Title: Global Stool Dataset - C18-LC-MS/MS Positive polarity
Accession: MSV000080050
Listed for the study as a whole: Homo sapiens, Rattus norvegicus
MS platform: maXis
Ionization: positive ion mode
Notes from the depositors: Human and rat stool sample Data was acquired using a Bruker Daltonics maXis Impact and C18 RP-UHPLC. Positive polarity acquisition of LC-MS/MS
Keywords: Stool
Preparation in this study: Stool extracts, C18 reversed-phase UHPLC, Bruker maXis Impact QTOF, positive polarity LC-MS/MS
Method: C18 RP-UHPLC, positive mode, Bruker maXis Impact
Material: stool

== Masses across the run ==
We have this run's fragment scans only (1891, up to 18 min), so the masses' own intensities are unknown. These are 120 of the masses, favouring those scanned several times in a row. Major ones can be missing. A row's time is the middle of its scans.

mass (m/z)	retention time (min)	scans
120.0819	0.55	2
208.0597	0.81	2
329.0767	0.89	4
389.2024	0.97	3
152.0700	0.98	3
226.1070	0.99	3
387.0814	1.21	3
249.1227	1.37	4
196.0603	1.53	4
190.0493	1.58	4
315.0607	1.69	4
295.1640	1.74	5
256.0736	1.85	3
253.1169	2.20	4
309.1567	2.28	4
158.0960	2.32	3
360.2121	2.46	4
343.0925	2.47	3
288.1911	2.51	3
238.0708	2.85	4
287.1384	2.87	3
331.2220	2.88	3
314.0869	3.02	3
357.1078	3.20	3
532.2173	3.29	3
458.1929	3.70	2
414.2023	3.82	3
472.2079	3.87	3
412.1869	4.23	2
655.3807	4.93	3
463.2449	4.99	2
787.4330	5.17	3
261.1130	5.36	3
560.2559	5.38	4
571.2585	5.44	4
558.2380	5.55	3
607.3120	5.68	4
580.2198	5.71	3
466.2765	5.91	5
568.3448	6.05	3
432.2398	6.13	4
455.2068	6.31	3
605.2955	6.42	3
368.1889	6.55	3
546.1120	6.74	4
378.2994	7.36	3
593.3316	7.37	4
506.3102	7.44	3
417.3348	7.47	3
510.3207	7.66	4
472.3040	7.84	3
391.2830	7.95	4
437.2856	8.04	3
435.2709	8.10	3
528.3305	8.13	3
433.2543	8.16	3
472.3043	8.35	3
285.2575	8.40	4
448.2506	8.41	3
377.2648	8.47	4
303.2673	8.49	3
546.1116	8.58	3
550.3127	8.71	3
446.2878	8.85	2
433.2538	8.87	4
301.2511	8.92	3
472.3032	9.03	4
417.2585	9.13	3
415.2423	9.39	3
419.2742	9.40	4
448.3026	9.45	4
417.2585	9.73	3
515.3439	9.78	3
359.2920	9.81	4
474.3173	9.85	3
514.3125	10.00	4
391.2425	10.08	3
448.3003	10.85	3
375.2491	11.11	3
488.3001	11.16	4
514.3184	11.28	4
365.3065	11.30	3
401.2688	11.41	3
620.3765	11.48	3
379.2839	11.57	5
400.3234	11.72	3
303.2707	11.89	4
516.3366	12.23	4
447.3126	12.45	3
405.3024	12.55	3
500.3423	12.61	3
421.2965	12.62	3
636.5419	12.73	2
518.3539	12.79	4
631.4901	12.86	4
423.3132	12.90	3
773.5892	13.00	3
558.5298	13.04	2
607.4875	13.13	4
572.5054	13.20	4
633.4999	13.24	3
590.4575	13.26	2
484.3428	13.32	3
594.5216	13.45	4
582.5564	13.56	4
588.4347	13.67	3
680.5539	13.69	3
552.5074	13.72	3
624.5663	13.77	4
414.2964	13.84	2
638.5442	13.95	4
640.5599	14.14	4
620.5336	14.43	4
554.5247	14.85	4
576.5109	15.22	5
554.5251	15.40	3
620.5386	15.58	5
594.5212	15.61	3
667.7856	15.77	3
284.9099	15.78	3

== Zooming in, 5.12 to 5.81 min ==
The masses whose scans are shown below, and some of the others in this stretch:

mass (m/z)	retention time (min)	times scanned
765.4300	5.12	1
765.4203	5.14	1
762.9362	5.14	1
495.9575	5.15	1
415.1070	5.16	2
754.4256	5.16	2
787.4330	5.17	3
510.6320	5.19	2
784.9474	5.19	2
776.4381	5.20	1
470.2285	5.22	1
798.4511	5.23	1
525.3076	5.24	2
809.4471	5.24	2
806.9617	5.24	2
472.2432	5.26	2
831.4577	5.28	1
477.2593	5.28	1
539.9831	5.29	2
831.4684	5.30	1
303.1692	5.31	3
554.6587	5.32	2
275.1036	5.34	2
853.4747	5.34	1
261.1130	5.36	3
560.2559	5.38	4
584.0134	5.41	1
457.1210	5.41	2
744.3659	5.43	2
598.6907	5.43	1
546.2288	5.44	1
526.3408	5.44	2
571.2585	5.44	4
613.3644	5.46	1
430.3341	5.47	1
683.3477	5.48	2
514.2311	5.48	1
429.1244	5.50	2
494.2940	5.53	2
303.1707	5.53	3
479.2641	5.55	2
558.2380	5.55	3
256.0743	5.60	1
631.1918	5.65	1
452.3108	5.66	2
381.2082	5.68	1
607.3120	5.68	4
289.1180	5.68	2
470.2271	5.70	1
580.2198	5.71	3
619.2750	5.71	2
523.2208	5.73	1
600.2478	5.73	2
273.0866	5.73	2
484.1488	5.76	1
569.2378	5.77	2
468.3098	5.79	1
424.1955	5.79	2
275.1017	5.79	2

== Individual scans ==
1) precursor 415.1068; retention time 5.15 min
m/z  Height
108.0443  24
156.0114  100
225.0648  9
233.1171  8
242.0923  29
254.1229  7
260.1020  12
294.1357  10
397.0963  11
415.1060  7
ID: Neutral losses: H2O to 397.0963. By mass alone: 108.0443 C6H6NO+. Ranked ion formulas (unconfirmed): C19H19N4O5S+, score 0.15. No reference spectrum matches.

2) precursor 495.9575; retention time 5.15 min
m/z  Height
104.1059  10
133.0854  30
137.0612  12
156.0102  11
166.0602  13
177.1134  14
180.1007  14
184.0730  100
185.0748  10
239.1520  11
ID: By mass alone: 104.1059 C5H14NO+. No confident formula. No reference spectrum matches.

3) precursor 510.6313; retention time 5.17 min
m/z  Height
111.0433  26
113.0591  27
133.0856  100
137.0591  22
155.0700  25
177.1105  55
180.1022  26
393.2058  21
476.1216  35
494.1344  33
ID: By mass alone: 155.0700 C8H11O3+. No confident formula. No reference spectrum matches.

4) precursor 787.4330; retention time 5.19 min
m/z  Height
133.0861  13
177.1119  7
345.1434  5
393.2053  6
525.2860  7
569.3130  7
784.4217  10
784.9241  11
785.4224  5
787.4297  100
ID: By mass alone: 133.0861 C6H13O3+. No confident formula. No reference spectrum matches.

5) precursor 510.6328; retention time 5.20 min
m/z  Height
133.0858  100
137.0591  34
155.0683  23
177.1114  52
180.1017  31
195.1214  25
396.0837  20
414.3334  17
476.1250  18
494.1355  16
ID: By mass alone: 133.0858 C6H13O3+. No confident formula. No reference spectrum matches.

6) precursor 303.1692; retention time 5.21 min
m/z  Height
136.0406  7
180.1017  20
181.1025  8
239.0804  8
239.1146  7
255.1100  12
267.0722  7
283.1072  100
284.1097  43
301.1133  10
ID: Best ion formula, uncertain: C17H23N2O3+. Some main peaks are unassigned, so the spectrum may be mixed.

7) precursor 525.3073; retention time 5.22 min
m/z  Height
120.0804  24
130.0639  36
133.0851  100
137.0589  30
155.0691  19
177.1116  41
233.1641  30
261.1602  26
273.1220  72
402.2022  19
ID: By mass alone: 130.0639 C9H8N+, 120.0804 C8H10N+. No confident formula. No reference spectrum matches.

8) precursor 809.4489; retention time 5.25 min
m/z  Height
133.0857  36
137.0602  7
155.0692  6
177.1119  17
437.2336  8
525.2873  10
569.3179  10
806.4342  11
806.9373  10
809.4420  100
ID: By mass alone: 137.0602 C8H9O2+, 133.0857 C6H13O3+. No confident formula. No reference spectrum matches.

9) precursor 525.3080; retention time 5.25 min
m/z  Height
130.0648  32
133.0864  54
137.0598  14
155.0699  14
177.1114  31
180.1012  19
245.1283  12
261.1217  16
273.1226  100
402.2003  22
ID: By mass alone: 130.0648 C9H8N+. No confident formula. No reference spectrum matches.

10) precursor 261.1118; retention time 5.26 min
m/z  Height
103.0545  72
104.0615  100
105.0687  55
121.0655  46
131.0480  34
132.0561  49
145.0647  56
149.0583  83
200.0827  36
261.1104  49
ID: Composition C15H17O4+; not identified further. (p = 1.00).
Peak assignments: 103.0545 = C8H7+ | 104.0615 = C8H8+• | 105.0687 = C8H9+ | 131.0480 = C9H7O+ | 132.0561 = C9H8O+• | 145.0647 = C10H9O+ | 149.0583 = C9H9O2+ | 200.0827 = C13H12O2+• | 261.1104 = precursor

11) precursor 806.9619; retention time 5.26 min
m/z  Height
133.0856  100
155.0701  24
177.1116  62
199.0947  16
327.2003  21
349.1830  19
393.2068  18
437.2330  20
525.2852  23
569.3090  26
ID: By mass alone: 155.0701 C8H11O3+. No confident formula. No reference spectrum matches.

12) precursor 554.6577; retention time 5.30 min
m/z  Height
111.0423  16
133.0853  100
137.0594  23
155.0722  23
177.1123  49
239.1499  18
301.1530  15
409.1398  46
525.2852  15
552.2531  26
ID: No confident formula. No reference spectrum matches.

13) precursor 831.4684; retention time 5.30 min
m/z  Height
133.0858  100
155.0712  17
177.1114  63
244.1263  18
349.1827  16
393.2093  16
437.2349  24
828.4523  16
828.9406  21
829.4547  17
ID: By mass alone: 133.0858 C6H13O3+. No confident formula. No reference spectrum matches.

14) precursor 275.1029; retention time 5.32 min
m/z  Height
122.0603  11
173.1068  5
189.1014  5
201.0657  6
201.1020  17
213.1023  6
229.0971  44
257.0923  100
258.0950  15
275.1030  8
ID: Ion C14H15N2O4+, likely [M+H]+ of C14H14N2O4; structure open. (p = 0.96). Class: Pyridines and derivatives.
Peak assignments: 122.0603 = C7H8NO+ | 173.1068 = C11H13N2+ | 189.1014 = C11H13N2O+ loss of C3H2O3 | 201.0657 = C11H9N2O2+ loss of C3H6O2 | 201.1020 = C12H13N2O+ loss of C2H2O3 | 213.1023 = C13H13N2O+ loss of CH2O3 | 229.0971 = C13H13N2O2+ loss of CH2O2 | 257.0923 = C14H13N2O3+ loss of H2O | 275.1030 = precursor

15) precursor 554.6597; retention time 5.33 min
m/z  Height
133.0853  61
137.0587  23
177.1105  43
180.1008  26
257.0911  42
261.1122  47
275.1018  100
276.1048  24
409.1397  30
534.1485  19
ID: No confident formula. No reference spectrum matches.

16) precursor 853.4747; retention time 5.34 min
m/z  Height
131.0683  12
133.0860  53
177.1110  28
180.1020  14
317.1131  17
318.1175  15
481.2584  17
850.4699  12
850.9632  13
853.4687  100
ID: By mass alone: 133.0860 C6H13O3+. No confident formula. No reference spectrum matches.

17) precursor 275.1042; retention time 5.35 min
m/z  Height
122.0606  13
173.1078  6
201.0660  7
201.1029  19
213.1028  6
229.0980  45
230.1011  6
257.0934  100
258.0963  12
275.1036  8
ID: Neutral losses: H2O to 257.0934, CH2O2 to 229.0980, C2H2O3 to 201.1029. By mass alone: 122.0606 C7H8NO+. No confident formula. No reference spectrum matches.

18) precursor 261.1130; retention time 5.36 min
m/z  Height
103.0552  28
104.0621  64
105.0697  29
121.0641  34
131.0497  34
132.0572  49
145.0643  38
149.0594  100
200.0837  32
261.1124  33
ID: Composition C15H17O4+; not identified further. (p = 1.00).
Peak assignments: 104.0621 = C8H8+• | 105.0697 = C8H9+ | 121.0641 = C8H9O+ | 132.0572 = C9H8O+• | 145.0643 = C10H9O+ | 149.0594 = C9H9O2+ | 261.1124 = precursor

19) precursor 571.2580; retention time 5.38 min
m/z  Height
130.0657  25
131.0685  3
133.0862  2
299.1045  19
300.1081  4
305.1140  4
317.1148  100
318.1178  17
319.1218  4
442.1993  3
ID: Ion C32H35N4O6+, likely [M+H]+ of C32H34N4O6; structure open. (p = 0.81).
Peak assignments: 299.1045 = C21H15O2+ | 317.1148 = C21H17O3+

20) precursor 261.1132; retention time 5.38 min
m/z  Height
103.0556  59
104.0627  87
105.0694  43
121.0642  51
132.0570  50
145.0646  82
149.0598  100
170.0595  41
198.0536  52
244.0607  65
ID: Composition C15H17O4+; not identified further. This scan alone may not settle the call.

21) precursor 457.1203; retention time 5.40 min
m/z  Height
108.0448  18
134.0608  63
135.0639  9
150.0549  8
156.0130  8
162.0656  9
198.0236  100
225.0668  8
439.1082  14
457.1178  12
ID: Neutral losses: H2O to 439.1082. By mass alone: 108.0448 C6H6NO+. Ranked ion formulas (unconfirmed): C18H25N4O6S2+, score 0.18. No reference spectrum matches.

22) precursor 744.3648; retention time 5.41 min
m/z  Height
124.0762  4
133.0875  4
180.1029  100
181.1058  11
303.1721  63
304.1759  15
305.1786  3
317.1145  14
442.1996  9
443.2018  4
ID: Ion C40H48F2N7O5+; neutral C40H47F2N7O5, RDBE 20; structure open.
Peak assignments: 180.1029 = C7H15FNO3+

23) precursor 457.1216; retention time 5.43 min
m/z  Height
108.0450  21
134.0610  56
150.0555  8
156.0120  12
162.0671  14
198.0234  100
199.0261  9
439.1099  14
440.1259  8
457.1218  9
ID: Neutral losses: H2O to 439.1099. By mass alone: 108.0450 C6H6NO+. Ranked ion formulas (unconfirmed): C20H23F2N2O6S+, score 0.19. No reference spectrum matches.

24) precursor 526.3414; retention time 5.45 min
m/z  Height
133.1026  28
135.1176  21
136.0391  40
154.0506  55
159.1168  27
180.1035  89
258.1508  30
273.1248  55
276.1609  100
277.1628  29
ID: By mass alone: 159.1168 C12H15+. No confident formula. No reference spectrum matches.

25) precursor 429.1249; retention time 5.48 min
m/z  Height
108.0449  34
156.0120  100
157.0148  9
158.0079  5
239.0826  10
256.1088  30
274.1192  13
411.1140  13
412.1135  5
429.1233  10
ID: Neutral losses: H2O to 411.1140. By mass alone: 108.0449 C6H6NO+. No confident formula. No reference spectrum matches.

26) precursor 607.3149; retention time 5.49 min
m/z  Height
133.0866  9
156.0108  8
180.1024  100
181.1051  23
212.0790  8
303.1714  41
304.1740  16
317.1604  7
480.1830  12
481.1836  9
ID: Best ion formula, uncertain: C33H43N4O7+. This scan alone may not settle the call.

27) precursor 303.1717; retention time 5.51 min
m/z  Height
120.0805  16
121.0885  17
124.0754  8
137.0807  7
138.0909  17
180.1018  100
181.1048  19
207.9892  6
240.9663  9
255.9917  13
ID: Ion C17H23N2O3+, likely [M+H]+ of C17H22N2O3; structure open. This scan alone may not settle the call. (p = 0.75).
Peak assignments: 120.0805 = C8H10N+ | 121.0885 = C8H11N+• | 124.0754 = C7H10NO+ | 138.0909 = C8H12NO+ | 180.1018 = C10H14NO2+

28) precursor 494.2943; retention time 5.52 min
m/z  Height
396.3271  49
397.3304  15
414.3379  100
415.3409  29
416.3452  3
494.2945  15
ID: Best ion formula, uncertain: C27H44NO5S+. This scan alone may not settle the call.

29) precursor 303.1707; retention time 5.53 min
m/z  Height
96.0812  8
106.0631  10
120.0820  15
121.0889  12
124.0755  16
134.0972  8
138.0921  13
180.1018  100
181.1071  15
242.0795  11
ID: Ion C17H23N2O3+, likely [M+H]+ of C17H22N2O3; structure open. This scan alone may not settle the call. (p = 0.79).
Peak assignments: 96.0812 = C6H10N+ | 121.0889 = C8H11N+• | 124.0755 = C7H10NO+ | 180.1018 = C10H14NO2+

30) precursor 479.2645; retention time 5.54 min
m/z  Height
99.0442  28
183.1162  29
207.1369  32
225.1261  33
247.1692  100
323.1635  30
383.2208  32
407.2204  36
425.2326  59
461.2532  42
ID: Ion C26H39O8+, likely [M+H]+ of C26H38O8; structure open. (p = 0.82).
Possible structures for C26H38O8 [M+H]+ (probability): 19% C=C1CC2C(C)(CCC(=O)O)C(C(C)(C)O)CCC2(C)C2C(=O)OC(C)(C(=O)OC)C(=O)C12C | 4% C=C1CC2C(C)(CCC(=O)O)C(C(C)(C)O)CCC2(C)C2(C(=O)OC)C(=O)C(C)(O)C(=O)C12C | 77% other
Peak assignments: 99.0442 = C5H7O2+ | 183.1162 = C14H15+ | 207.1369 = C13H19O2+ | 225.1261 = C16H17O+ | 247.1692 = C16H23O2+ | 383.2208 = C24H31O4+ | 407.2204 = C26H31O4+ | 425.2326 = C26H33O5+ loss of 3 H2O | 461.2532 = C26H37O7+ loss of H2O

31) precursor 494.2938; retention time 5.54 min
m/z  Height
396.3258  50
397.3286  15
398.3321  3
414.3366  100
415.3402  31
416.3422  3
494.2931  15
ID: Ion C27H44NO5S+, likely [M+H]+ of C27H43NO5S; structure open. (p = 0.81).
Peak assignments: 396.3258 = C27H42NO+ loss of H2O4S | 414.3366 = C27H44NO2+ loss of SO3 | 494.2931 = precursor

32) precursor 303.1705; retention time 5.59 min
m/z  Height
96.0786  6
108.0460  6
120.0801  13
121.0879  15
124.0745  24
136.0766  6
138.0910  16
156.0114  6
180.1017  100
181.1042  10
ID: Best ion formula, uncertain: C17H23N2O3+. (p = 0.53).
Peak assignments: 120.0801 = C8H10N+ | 121.0879 = C8H11N+• | 124.0745 = C7H10NO+ | 138.0910 = C8H12NO+ | 180.1017 = C10H14NO2+

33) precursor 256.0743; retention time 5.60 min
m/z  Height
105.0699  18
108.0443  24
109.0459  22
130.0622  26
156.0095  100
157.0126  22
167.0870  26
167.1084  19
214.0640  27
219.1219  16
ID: Neutral losses: C2H2O to 214.0640. By mass alone: 108.0443 C6H6NO+, 105.0699 C8H9+. No confident formula. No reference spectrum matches.

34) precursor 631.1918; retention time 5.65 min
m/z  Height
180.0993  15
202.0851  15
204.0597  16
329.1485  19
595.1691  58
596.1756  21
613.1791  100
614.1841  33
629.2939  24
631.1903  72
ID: Neutral losses: H2O to 613.1791, 2 H2O to 595.1691. No confident formula. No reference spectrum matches.

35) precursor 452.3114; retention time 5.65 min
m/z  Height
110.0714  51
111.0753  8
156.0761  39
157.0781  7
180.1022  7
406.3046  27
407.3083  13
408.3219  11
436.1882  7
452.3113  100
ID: Best ion formula, uncertain: C24H42N3O5+. (p = 0.59).
Possible structures for C24H41N3O5 [M+H]+ (probability): 11% O=C(O)CCCCCCCCCCCCCCCCC(=O)NC(Cc1cnc[nH]1)C(=O)O (in silico) | 89% other
Peak assignments: 110.0714 = C5H8N3+ | 156.0761 = C6H10N3O2+ | 180.1022 = C10H14NO2+ | 406.3046 = C23H40N3O3+ loss of CH2O2 | 408.3219 = C23H42N3O3+ loss of CO2 | 452.3113 = precursor

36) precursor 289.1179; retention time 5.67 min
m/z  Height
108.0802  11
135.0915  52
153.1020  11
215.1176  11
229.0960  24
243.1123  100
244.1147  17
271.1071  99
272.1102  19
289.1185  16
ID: Ion C15H17N2O4+, likely [M+H]+ of C15H16N2O4; structure open. (p = 0.96). Class: Organooxygen compounds.
Peak assignments: 108.0802 = C7H10N+ | 135.0915 = C8H11N2+ | 153.1020 = C8H13N2O+ | 215.1176 = C13H15N2O+ loss of C2H2O3 | 229.0960 = C13H13N2O2+ loss of C2H4O2 | 243.1123 = C14H15N2O2+ loss of CH2O2 | 271.1071 = C15H15N2O3+ loss of H2O | 289.1185 = precursor

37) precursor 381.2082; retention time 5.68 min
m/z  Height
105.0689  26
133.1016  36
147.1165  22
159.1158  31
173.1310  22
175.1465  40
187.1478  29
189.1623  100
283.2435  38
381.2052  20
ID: By mass alone: 159.1158 C12H15+, 147.1165 C11H15+, 133.1016 C10H13+, 105.0689 C8H9+. No confident formula. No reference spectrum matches.

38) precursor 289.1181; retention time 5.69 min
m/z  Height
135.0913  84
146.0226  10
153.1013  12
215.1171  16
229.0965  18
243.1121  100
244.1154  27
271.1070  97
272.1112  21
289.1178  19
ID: Ion C15H17N2O4+, likely [M+H]+ of C15H16N2O4; structure open. (p = 0.97). Class: Organooxygen compounds.
Peak assignments: 135.0913 = C8H11N2+ | 153.1013 = C8H13N2O+ | 215.1171 = C13H15N2O+ loss of C2H2O3 | 229.0965 = C13H13N2O2+ loss of C2H4O2 | 243.1121 = C14H15N2O2+ loss of CH2O2 | 271.1070 = C15H15N2O3+ loss of H2O | 289.1178 = precursor

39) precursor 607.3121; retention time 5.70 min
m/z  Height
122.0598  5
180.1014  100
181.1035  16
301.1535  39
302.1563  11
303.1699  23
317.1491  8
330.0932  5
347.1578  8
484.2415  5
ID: Ion C33H43N4O7+, likely [M+H]+ of C33H42N4O7; structure open. (p = 0.83). Class: Tetrapyrroles and derivatives.
Peak assignments: 122.0598 = C7H8NO+ | 180.1014 = C10H14NO2+ | 301.1535 = C17H21N2O3+ | 303.1699 = C17H23N2O3+ | 317.1491 = C17H21N2O4+ | 347.1578 = C18H23N2O5+ | 484.2415 = C26H34N3O6+

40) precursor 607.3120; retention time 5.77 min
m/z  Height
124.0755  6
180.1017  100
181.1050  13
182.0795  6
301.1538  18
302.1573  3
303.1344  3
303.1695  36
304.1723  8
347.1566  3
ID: Ion C33H43N4O7+, likely [M+H]+ of C33H42N4O7; structure open. (p = 0.89). Class: Tetrapyrroles and derivatives.
Peak assignments: 124.0755 = C7H10NO+ | 180.1017 = C10H14NO2+ | 182.0795 = C9H12NO3+ | 301.1538 = C17H21N2O3+ | 303.1695 = C17H23N2O3+

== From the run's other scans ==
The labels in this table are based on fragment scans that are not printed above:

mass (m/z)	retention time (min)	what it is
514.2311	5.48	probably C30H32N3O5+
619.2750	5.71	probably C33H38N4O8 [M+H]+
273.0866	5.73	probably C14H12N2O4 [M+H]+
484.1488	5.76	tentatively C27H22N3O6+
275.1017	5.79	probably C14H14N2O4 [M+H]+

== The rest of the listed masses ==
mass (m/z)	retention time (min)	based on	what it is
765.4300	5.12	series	probably a PEG-type polymer or detergent, in a series 44.026 Da apart in neutral mass
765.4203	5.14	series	probably a PEG-type polymer or detergent, in a series 44.026 Da apart in neutral mass
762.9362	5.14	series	probably a PEG-type polymer or detergent, in a series 44.026 Da apart in neutral mass
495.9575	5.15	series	probably a PEG-type polymer or detergent, in a series 44.026 Da apart in neutral mass
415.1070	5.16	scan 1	unknown
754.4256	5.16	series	probably a PEG-type polymer or detergent, in a series 44.026 Da apart in neutral mass
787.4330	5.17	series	probably a PEG-type polymer or detergent, in a series 44.026 Da apart in neutral mass
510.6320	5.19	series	probably a PEG-type polymer or detergent, in a series 44.026 Da apart in neutral mass
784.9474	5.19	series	probably a PEG-type polymer or detergent, in a series 44.026 Da apart in neutral mass
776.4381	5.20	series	probably a PEG-type polymer or detergent, in a series 44.026 Da apart in neutral mass
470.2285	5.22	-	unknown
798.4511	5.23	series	probably a PEG-type polymer or detergent, in a series 44.026 Da apart in neutral mass
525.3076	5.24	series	probably a PEG-type polymer or detergent, in a series 44.026 Da apart in neutral mass
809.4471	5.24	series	probably a PEG-type polymer or detergent, in a series 44.026 Da apart in neutral mass
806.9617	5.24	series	probably a PEG-type polymer or detergent, in a series 44.026 Da apart in neutral mass
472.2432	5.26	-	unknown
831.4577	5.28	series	probably a PEG-type polymer or detergent, in a series 44.026 Da apart in neutral mass
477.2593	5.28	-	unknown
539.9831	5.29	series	probably a PEG-type polymer or detergent, in a series 44.026 Da apart in neutral mass
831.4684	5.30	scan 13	unknown
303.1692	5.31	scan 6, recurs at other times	tentatively C17H23N2O3+ (the spectrum may be mixed) (perhaps background, or a peak's tail)
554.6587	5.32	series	probably a PEG-type polymer or detergent, in a series 44.026 Da apart in neutral mass
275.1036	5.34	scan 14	probably C14H14N2O4 [M+H]+
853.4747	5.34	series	probably a PEG-type polymer or detergent, in a series 44.026 Da apart in neutral mass
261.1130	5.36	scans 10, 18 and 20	C15H17O4+
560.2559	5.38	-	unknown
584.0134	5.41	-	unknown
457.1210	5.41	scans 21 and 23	unknown
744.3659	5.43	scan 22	C40H48F2N7O5+
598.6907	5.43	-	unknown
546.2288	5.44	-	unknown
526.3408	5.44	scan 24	unknown
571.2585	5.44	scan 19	probably C32H34N4O6 [M+H]+
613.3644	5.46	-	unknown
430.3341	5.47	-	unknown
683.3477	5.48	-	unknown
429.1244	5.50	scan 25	unknown
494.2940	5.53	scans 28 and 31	probably C27H43NO5S [M+H]+
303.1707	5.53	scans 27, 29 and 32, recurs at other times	probably C17H22N2O3 [M+H]+ (perhaps background, or a peak's tail)
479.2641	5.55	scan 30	probably C26H38O8 [M+H]+
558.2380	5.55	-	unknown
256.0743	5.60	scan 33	unknown
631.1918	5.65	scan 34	unknown
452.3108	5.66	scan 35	tentatively C24H42N3O5+
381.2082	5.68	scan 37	unknown
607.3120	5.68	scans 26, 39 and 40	probably C33H42N4O7 [M+H]+
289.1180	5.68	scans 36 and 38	probably C15H16N2O4 [M+H]+
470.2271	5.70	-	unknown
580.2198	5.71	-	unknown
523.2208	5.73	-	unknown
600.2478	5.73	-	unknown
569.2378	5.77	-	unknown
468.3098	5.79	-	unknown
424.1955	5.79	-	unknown